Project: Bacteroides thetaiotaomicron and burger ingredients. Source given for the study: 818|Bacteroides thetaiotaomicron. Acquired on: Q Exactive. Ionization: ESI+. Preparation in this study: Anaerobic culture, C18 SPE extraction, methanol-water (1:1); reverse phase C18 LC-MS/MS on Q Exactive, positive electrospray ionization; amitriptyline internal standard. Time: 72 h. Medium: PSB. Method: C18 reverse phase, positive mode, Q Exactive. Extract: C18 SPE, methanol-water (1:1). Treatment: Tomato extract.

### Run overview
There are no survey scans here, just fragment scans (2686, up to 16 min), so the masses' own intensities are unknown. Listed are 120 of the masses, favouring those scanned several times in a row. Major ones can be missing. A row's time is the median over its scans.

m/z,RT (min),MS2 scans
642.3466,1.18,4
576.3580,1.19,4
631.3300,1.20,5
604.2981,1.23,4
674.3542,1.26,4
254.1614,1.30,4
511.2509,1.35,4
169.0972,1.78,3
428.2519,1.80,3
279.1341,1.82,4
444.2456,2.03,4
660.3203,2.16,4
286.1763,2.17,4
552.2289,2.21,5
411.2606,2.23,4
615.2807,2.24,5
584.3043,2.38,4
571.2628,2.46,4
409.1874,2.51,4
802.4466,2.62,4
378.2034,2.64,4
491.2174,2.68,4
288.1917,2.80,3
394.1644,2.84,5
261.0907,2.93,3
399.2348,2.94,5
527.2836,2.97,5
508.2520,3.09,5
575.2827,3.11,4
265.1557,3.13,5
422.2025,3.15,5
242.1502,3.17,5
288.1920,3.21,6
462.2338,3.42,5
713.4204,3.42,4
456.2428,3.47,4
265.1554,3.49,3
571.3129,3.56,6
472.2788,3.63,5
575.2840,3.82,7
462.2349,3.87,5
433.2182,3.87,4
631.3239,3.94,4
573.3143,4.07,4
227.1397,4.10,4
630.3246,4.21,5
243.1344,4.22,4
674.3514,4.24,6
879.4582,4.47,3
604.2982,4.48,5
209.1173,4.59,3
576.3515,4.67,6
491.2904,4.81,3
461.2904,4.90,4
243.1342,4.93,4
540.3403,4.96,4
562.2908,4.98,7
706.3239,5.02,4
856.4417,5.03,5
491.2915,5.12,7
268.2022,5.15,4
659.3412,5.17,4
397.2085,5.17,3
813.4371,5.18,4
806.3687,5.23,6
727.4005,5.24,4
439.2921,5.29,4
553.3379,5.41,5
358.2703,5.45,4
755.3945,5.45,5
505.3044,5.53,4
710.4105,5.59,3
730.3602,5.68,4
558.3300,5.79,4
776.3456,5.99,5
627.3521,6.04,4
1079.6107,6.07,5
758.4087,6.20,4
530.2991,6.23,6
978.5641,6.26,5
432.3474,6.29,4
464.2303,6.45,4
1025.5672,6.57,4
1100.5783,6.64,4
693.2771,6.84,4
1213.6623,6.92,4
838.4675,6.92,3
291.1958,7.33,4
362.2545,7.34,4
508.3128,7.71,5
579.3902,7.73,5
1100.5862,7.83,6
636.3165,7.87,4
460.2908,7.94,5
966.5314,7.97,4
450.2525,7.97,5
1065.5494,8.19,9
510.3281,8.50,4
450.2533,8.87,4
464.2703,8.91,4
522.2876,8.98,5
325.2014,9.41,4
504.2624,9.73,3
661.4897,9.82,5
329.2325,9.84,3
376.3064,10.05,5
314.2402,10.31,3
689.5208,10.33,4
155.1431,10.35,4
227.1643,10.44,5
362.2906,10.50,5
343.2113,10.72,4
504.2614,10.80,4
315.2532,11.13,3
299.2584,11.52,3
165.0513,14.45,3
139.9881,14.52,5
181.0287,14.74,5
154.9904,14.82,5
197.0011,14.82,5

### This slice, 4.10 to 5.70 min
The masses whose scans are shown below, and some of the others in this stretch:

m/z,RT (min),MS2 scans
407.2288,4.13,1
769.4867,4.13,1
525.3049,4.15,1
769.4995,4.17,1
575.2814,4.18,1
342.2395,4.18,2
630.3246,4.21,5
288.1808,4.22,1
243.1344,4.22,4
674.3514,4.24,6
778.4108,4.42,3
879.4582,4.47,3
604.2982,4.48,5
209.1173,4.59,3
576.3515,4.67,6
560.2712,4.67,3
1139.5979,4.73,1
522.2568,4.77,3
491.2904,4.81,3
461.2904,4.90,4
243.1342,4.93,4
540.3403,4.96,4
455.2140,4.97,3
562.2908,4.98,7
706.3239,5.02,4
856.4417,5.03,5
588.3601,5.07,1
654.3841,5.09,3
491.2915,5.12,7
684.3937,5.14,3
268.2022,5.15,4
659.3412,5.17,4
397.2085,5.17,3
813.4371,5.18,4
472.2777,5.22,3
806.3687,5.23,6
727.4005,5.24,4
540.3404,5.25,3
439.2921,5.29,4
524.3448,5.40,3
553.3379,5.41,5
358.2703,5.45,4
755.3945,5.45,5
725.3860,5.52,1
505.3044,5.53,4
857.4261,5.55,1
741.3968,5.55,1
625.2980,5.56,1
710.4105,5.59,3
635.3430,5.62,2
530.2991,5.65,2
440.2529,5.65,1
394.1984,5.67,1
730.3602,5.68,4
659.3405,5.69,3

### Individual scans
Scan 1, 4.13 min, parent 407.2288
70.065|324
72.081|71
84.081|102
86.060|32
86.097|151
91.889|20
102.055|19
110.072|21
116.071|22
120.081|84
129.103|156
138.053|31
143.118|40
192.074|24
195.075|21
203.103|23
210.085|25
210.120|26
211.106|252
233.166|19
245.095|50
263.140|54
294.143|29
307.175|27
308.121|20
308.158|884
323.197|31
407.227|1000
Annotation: Ion C18H32N4NaO5+, likely [M+Na]+ of C18H32N4O5; structure open. Confidence 0.81. Likely class: Polypeptides.
Peak assignments:
70.065: C4H8N+
72.081: C4H10N+
84.081: C5H10N+
86.097: C5H12N+
120.081: C8H10N+
129.103: C6H13N2O+
143.118: C7H15N2O+
211.106: C8H16N2NaO3+
263.140: C14H19N2O3+
308.158: C13H23N3NaO4+ (C5H9NO lost)
407.227: C18H32N4NaO5+ (precursor)

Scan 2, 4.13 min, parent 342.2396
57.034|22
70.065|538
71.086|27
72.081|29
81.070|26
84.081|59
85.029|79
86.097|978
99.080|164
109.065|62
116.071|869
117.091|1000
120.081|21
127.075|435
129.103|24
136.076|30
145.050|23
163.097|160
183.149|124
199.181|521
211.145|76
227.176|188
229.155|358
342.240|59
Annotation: Ion C17H32N3O4+, likely [M+H]+ of C17H31N3O4; structure open. Confidence 0.99.
Peak assignments:
70.065: C4H8N+
84.081: C5H10N+
85.029: C4H5O2+
86.097: C5H12N+
99.080: C6H11O+
109.065: C7H9O+
116.071: C5H10NO2+
117.091: C6H13O2+
127.075: C7H11O2+
163.097: C7H15O4+
183.149: C10H19N2O+
199.181: C11H23N2O+
211.145: C11H19N2O2+
227.176: C12H23N2O2+
229.155: C11H21N2O3+
342.240: C17H32N3O4+ (precursor)
Structure candidates for C17H31N3O4 [M+H]+, most likely first:
Ile-Ile-Pro, CCC(C)C(N)C(=O)NC(C(=O)N1CCCC1C(=O)O)C(C)CC, p=0.15
Ile-Leu-Pro, CCC(C)C(N)C(=O)NC(CC(C)C)C(=O)N1CCCC1C(=O)O, p=0.04
Leu-Ile-Pro, CCC(C)C(NC(=O)C(N)CC(C)C)C(=O)N1CCCC1C(=O)O, p=0.03
other, p=0.78

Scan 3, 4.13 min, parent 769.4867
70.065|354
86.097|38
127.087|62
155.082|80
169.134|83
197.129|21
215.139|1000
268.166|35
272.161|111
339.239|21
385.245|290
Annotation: Appears at about the same time as scan 1, and the two masses fit one molecule, C18H32N4O5, as [M+Na]+ there and [2M+H]+ here. That would make the ion C36H65N8O10+.
Peak assignments:
70.065: C4H8N+
127.087: C6H11N2O+
155.082: C7H11N2O2+
169.134: C9H17N2O+
215.139: C10H19N2O3+
272.161: C12H22N3O4+
Structure candidates for C18H32N4O5 [2M+H]+, most likely first:
CC(C)CC(N)C(=O)NCC(=O)N1CCCC1C(=O)NC(C(=O)O)C(C)C (in silico), p=0.15
other, p=0.85

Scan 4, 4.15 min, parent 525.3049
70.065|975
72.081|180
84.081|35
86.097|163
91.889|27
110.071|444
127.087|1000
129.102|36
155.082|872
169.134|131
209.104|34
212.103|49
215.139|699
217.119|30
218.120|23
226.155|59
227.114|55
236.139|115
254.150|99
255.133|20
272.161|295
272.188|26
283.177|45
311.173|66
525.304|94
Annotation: Ion formula probably C24H41N6O7+. Confidence 0.72.
Peak assignments:
70.065: C4H8N+
72.081: C4H10N+
86.097: C5H12N+
110.071: C5H8N3+
127.087: C6H11N2O+
155.082: C7H11N2O2+
169.134: C9H17N2O+
212.103: C9H14N3O3+
215.139: C10H19N2O3+
226.155: C11H20N3O2+
227.114: C9H15N4O3+
236.139: C12H18N3O2+
254.150: C12H20N3O3+
272.161: C12H22N3O4+
283.177: C13H23N4O3+
311.173: C14H23N4O4+
525.304: C24H41N6O7+ (precursor)

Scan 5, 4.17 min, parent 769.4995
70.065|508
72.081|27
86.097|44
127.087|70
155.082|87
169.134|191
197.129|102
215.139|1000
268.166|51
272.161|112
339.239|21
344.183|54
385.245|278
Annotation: Low-mass fragments fit 169.134 C9H17N2O+, 155.082 C7H11N2O2+, 127.087 C6H11N2O+, 70.065 C4H8N+. Commonly read as 70.065 (proline immonium), though other structures fit.

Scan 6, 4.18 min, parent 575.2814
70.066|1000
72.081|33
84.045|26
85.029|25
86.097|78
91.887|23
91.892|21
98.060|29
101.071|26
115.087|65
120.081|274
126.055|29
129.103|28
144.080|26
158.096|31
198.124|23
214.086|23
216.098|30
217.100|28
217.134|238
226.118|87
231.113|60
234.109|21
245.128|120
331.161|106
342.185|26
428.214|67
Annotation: [M+H]+ of C27H38N6O8; probably NC(=O)CCC(NC(=O)C1CCCN1C(=O)C1CCCN1C(=O)C(N)Cc1ccccc1)C(=O)NC(CO)C(=O)O or a near isomer. Confidence 0.72. Likely class: Polypeptides.
Peak assignments:
70.066: C4H8N+
86.097: C5H12N+
115.087: C5H11N2O+
120.081: C8H10N+
217.134: C13H17N2O+
226.118: C10H16N3O3+
231.113: C13H15N2O2+
245.128: C14H17N2O2+
331.161: C13H23N4O6+
428.214: C18H30N5O7+

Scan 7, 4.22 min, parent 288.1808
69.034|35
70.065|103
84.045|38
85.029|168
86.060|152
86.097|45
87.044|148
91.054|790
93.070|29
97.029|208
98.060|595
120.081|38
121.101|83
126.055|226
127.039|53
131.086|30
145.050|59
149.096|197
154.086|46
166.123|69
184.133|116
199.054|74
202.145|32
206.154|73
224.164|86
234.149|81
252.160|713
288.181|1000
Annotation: Ion C14H26NO5+, likely [M+H]+ of C14H25NO5; structure open. Confidence 0.85.
Peak assignments:
69.034: C4H5O+
70.065: C4H8N+
84.045: C4H6NO+
85.029: C4H5O2+
86.060: C4H8NO+
86.097: C5H12N+
87.044: C4H7O2+
91.054: C7H7+
97.029: C5H5O2+
98.060: C5H8NO+
120.081: C8H10N+
121.101: C9H13+
126.055: C6H8NO2+
127.039: C6H7O3+
145.050: C6H9O4+
149.096: C10H13O+
154.086: C8H12NO2+
166.123: C10H16NO+
184.133: C10H18NO2+
202.145: C10H20NO3+ (C4H6O2 lost)
206.154: C13H20NO+
224.164: C13H22NO2+ (CH2O2 + H2O lost)
234.149: C14H20NO2+ (3 H2O lost)
252.160: C14H22NO3+ (2 H2O lost)
288.181: C14H26NO5+ (precursor)

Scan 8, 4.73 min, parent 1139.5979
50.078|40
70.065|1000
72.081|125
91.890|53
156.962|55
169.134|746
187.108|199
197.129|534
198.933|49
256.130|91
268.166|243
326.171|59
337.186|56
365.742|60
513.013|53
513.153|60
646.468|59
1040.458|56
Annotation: Low-mass fragments fit 169.134 C9H17N2O+, 72.081 C4H10N+, 70.065 C4H8N+. Commonly read as 70.065 (proline immonium), though other structures fit.

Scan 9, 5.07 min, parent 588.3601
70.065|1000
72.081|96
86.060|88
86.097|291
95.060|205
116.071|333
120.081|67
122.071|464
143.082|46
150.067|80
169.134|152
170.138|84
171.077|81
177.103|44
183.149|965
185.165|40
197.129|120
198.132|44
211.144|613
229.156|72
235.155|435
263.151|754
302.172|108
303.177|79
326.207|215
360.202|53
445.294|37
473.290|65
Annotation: Low-mass fragments fit 171.077 C7H11N2O3+, 169.134 C9H17N2O+, 122.071 C6H8N3+, 120.081 C8H10N+, 116.071 C5H10NO2+, 95.060 C5H7N2+, 86.097 C5H12N+, 86.060 C4H8NO+, 72.081 C4H10N+, 70.065 C4H8N+. Commonly read as 86.097 (leucine or isoleucine immonium), 70.065 (proline immonium), though other structures fit. Candidate ion formulas, none certain: C27H50N5O9+ 0.18.

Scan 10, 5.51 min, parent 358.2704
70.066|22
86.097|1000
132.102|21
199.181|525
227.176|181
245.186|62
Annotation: Ion C18H36N3O4+, likely [M+H]+ of C18H35N3O4; structure open. Confidence 0.99.
Peak assignments:
86.097: C5H12N+
199.181: C11H23N2O+
227.176: C12H23N2O2+
245.186: C12H25N2O3+
Structure candidates for C18H35N3O4 [M+H]+, most likely first:
Leu-leu-leu, CC(C)CC(N)C(=O)NC(CC(C)C)C(=O)NC(CC(C)C)C(=O)O, p=0.15
Ile-Ile-Ile, CCC(C)C(N)C(=O)NC(C(=O)NC(C(=O)O)C(C)CC)C(C)CC, p=0.04
other, p=0.81

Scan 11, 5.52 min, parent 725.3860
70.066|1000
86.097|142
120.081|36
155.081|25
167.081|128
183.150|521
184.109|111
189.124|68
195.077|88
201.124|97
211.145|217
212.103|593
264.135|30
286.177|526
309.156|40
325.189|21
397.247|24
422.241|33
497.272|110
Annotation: Ion formula probably C32H53N8O11+. Confidence 0.79.
Peak assignments:
70.066: C4H8N+
86.097: C5H12N+
167.081: C8H11N2O2+
183.150: C10H19N2O+
184.109: C8H14N3O2+
189.124: C8H17N2O3+
195.077: C9H11N2O3+
201.124: C9H17N2O3+
211.145: C11H19N2O2+
212.103: C9H14N3O3+
286.177: C13H24N3O4+

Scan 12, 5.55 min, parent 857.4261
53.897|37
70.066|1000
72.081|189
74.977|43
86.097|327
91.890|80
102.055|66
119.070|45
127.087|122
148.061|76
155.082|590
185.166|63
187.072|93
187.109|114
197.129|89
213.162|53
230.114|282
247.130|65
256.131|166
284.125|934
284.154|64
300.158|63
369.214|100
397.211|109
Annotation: Low-mass fragments fit 155.082 C7H11N2O2+, 127.087 C6H11N2O+, 102.055 C4H8NO2+, 86.097 C5H12N+, 72.081 C4H10N+, 70.066 C4H8N+. Commonly read as 86.097 (leucine or isoleucine immonium), 70.066 (proline immonium), though other structures fit.

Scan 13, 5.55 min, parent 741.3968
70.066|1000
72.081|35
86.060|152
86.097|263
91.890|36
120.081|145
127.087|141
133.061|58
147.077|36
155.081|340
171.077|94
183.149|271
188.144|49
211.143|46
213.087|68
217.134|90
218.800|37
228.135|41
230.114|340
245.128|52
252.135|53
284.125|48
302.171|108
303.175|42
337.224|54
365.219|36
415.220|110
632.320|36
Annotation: Ion C36H53N8O9+, likely [M+H]+ of C36H52N8O9; structure open. A better scan would help confirm this. Confidence 0.77.
Peak assignments:
70.066: C4H8N+
86.060: C4H8NO+
86.097: C5H12N+
120.081: C8H10N+
127.087: C6H11N2O+
133.061: C4H9N2O3+
155.081: C7H11N2O2+
171.077: C7H11N2O3+
183.149: C10H19N2O+
188.144: C13H18N+
213.087: C9H13N2O4+
217.134: C13H17N2O+
228.135: C10H18N3O3+
230.114: C9H16N3O4+
245.128: C14H17N2O2+
252.135: C12H18N3O3+
302.171: C13H24N3O5+
337.224: C17H29N4O3+
Structure candidates for C36H52N8O9 [M+H]+, most likely first:
CCC(C)C(NC(=O)C1CCCN1C(=O)CNC(=O)C1CCCN1C(=O)C(N)Cc1ccccc1)C(=O)N1CCCC1C(=O)NC(CC(N)=O)C(=O)O, p=0.28
other, p=0.72

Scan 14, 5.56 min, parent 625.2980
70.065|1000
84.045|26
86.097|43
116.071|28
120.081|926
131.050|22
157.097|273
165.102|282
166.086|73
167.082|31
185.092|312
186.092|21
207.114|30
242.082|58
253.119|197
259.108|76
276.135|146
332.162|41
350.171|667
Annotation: [M+H]+ of C31H40N6O8; a weak lead is NC(=O)CCC(NC(=O)C(N)Cc1ccccc1)C(=O)N1CCCC1C(=O)NC(CO)C(=O)NC(Cc1ccccc1)C(=O)O or something close to it. Confidence 0.62. Likely class: Carboxylic acids and derivatives.
Peak assignments:
70.065: C4H8N+
86.097: C5H12N+
120.081: C8H10N+
157.097: C7H13N2O2+
165.102: C9H13N2O+
166.086: C9H12NO2+
185.092: C8H13N2O3+
242.082: C14H12NO3+
253.119: C12H17N2O4+
259.108: C14H15N2O3+
276.135: C14H18N3O3+
350.171: C17H24N3O5+

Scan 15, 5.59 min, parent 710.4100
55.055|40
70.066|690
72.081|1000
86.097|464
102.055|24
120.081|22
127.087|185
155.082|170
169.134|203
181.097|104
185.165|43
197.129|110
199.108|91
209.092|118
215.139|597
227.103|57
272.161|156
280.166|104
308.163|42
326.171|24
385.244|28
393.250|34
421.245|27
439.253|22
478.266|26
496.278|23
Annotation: [M+H]+ of C33H55N7O10; probably CC(C)CC(NC(=O)C(NC(=O)C1CCCN1C(=O)C(N)CCC(=O)O)C(C)C)C(=O)NCC(=O)N1CCCC1C(=O)NC(C(=O)O)C(C)C or a near isomer. Confidence 0.74.
Peak assignments:
70.066: C4H8N+
72.081: C4H10N+
86.097: C5H12N+
127.087: C6H11N2O+
155.082: C7H11N2O2+
169.134: C9H17N2O+
181.097: C9H13N2O2+
185.165: C10H21N2O+
197.129: C10H17N2O2+
199.108: C9H15N2O3+
209.092: C10H13N2O3+
215.139: C10H19N2O3+
227.103: C10H15N2O4+
272.161: C12H22N3O4+
280.166: C14H22N3O3+
308.163: C16H18N7+

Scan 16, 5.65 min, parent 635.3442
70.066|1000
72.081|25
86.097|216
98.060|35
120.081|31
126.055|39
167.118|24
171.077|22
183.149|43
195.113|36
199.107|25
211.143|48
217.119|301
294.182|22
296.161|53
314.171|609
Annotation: Ion formula probably C30H47N6O9+. Confidence 0.89.
Peak assignments:
70.066: C4H8N+
86.097: C5H12N+
183.149: C10H19N2O+
211.143: C11H19N2O2+
217.119: C9H17N2O4+
296.161: C14H22N3O4+
314.171: C14H24N3O5+

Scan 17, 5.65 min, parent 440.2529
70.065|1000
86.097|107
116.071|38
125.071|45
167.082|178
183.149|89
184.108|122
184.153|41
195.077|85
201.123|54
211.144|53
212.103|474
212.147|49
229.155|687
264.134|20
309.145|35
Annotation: Low-mass fragments fit 167.082 C8H11N2O2+, 86.097 C5H12N+, 70.065 C4H8N+. Commonly read as 70.065 (proline immonium), though other structures fit.

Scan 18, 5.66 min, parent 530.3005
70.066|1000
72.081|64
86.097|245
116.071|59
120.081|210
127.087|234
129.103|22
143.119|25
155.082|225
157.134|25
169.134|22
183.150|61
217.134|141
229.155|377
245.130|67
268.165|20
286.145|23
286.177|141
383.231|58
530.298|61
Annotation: [M+H]+ of C27H39N5O6; a weak lead is CCC(C)C(NC(=O)C1CCCN1C(=O)CNC(=O)C1CCCN1C(=O)C(N)Cc1ccccc1)C(=O)O or something close to it. Confidence 0.53. Likely class: Polypeptides.
Peak assignments:
70.066: C4H8N+
72.081: C4H10N+
86.097: C5H12N+
116.071: C5H10NO2+
120.081: C8H10N+
127.087: C6H11N2O+
155.082: C7H11N2O2+
183.150: C10H19N2O+
217.134: C13H17N2O+
229.155: C11H21N2O3+
286.177: C13H24N3O4+
530.298: C27H40N5O6+ (precursor)
Structure candidates for C27H39N5O6 [M+H]+, most likely first:
CCC(C)C(NC(=O)C1CCCN1C(=O)CNC(=O)C1CCCN1C(=O)C(N)Cc1ccccc1)C(=O)O, p=0.40
CC(C)CC(NC(=O)C1CCCN1C(=O)CNC(=O)C1CCCN1C(=O)C(N)Cc1ccccc1)C(=O)O (in silico), p=0.04
other, p=0.56

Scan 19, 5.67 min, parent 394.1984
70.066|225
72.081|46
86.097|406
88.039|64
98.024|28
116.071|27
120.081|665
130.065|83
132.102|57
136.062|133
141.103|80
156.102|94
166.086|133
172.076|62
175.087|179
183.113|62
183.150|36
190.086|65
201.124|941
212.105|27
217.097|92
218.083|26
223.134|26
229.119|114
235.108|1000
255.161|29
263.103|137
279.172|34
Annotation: Ion C19H28N3O6+, likely [M+H]+ of C19H27N3O6; structure open. Confidence 0.97. Likely class: Polypeptides.
Peak assignments:
70.066: C4H8N+
72.081: C4H10N+
86.097: C5H12N+
88.039: C3H6NO2+
120.081: C8H10N+
130.065: C9H8N+
132.102: C6H14NO2+
141.103: C7H13N2O+
156.102: C8H14NO2+
166.086: C9H12NO2+
172.076: C11H10NO+
175.087: C10H11N2O+
183.113: C9H15N2O2+
190.086: C11H12NO2+
201.124: C9H17N2O3+
217.097: C12H13N2O2+
229.119: C10H17N2O4+
235.108: C12H15N2O3+
263.103: C13H15N2O4+
Structure candidates for C19H27N3O6 [M+H]+, most likely first:
Asp-Phe-Ile, CCC(C)C(NC(=O)C(Cc1ccccc1)NC(=O)C(N)CC(=O)O)C(=O)O, p=0.17
Asp-Ile-Phe, CCC(C)C(NC(=O)C(N)CC(=O)O)C(=O)NC(Cc1ccccc1)C(=O)O, p=0.04
other, p=0.79

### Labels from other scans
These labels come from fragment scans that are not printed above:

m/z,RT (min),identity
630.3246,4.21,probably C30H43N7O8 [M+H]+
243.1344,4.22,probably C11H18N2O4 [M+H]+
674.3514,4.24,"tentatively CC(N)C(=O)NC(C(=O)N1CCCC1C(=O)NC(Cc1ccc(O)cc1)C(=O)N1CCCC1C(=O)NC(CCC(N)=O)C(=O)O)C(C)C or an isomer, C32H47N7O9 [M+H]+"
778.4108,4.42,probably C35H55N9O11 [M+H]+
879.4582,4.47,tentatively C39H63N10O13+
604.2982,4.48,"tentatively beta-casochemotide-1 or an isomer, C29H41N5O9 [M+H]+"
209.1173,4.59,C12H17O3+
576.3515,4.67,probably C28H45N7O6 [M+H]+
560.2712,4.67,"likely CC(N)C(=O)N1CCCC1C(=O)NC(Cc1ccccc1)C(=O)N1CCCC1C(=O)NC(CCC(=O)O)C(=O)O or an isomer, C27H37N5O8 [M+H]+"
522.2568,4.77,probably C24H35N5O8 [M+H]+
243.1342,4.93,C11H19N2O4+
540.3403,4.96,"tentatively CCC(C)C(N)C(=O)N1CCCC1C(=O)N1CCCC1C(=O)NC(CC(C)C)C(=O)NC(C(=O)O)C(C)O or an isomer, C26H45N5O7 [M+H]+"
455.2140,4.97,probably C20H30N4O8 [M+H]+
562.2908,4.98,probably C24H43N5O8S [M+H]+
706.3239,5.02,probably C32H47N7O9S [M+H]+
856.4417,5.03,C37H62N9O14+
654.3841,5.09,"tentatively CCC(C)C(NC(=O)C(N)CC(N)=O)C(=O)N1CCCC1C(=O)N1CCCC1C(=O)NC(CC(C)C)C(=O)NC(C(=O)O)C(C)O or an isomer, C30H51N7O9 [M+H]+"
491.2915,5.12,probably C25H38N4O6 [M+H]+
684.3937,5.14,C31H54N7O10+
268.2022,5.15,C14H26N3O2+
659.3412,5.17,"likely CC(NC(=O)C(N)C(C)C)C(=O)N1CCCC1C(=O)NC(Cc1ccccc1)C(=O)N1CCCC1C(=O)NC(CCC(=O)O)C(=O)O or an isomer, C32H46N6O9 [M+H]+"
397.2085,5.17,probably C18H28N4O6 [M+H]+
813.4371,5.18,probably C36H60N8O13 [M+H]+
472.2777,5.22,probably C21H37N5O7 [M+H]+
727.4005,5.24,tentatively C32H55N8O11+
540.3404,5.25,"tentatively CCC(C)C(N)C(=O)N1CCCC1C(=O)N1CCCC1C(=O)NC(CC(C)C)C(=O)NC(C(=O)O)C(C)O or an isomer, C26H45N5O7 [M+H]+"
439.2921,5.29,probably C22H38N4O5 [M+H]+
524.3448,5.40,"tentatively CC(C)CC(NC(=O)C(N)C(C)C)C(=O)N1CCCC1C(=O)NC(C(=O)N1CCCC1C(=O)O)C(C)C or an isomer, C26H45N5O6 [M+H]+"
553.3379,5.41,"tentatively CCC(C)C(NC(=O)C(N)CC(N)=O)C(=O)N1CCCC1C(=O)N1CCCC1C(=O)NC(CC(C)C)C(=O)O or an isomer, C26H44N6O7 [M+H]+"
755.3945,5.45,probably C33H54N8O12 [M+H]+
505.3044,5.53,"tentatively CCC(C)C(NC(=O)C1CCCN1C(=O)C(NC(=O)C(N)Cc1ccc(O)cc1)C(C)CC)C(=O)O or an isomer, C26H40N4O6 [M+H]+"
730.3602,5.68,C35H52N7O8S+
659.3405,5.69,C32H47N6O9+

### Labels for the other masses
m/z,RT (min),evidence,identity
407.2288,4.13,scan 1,probably C18H32N4O5 [M+Na]+
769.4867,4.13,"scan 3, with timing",probably [2M+H]+ of the molecule that gives 407.2288 (C18H32N4O5)
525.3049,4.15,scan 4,tentatively C24H41N6O7+
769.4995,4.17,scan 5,unknown
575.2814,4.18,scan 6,"likely NC(=O)CCC(NC(=O)C1CCCN1C(=O)C1CCCN1C(=O)C(N)Cc1ccccc1)C(=O)NC(CO)C(=O)O or an isomer, C27H38N6O8 [M+H]+"
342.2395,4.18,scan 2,probably C17H31N3O4 [M+H]+
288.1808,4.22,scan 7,probably C14H25NO5 [M+H]+
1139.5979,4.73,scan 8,unknown
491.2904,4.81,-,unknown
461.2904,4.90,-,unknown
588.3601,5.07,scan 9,unknown
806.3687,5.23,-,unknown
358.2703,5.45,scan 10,probably C18H35N3O4 [M+H]+
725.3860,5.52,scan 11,tentatively C32H53N8O11+
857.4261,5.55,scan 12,unknown
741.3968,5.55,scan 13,probably C36H52N8O9 [M+H]+
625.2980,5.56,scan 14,"tentatively NC(=O)CCC(NC(=O)C(N)Cc1ccccc1)C(=O)N1CCCC1C(=O)NC(CO)C(=O)NC(Cc1ccccc1)C(=O)O or an isomer, C31H40N6O8 [M+H]+"
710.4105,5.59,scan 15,"likely CC(C)CC(NC(=O)C(NC(=O)C1CCCN1C(=O)C(N)CCC(=O)O)C(C)C)C(=O)NCC(=O)N1CCCC1C(=O)NC(C(=O)O)C(C)C or an isomer, C33H55N7O10 [M+H]+"
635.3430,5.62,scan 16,tentatively C30H47N6O9+
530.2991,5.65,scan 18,"tentatively CCC(C)C(NC(=O)C1CCCN1C(=O)CNC(=O)C1CCCN1C(=O)C(N)Cc1ccccc1)C(=O)O or an isomer, C27H39N5O6 [M+H]+"
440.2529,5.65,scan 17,unknown
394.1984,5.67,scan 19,probably C19H27N3O6 [M+H]+

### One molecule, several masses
- At 4.13 min, 2 masses probably come from one molecule, C18H32N4O5: 407.2288 [M+Na]+ and 769.4867 [2M+H]+.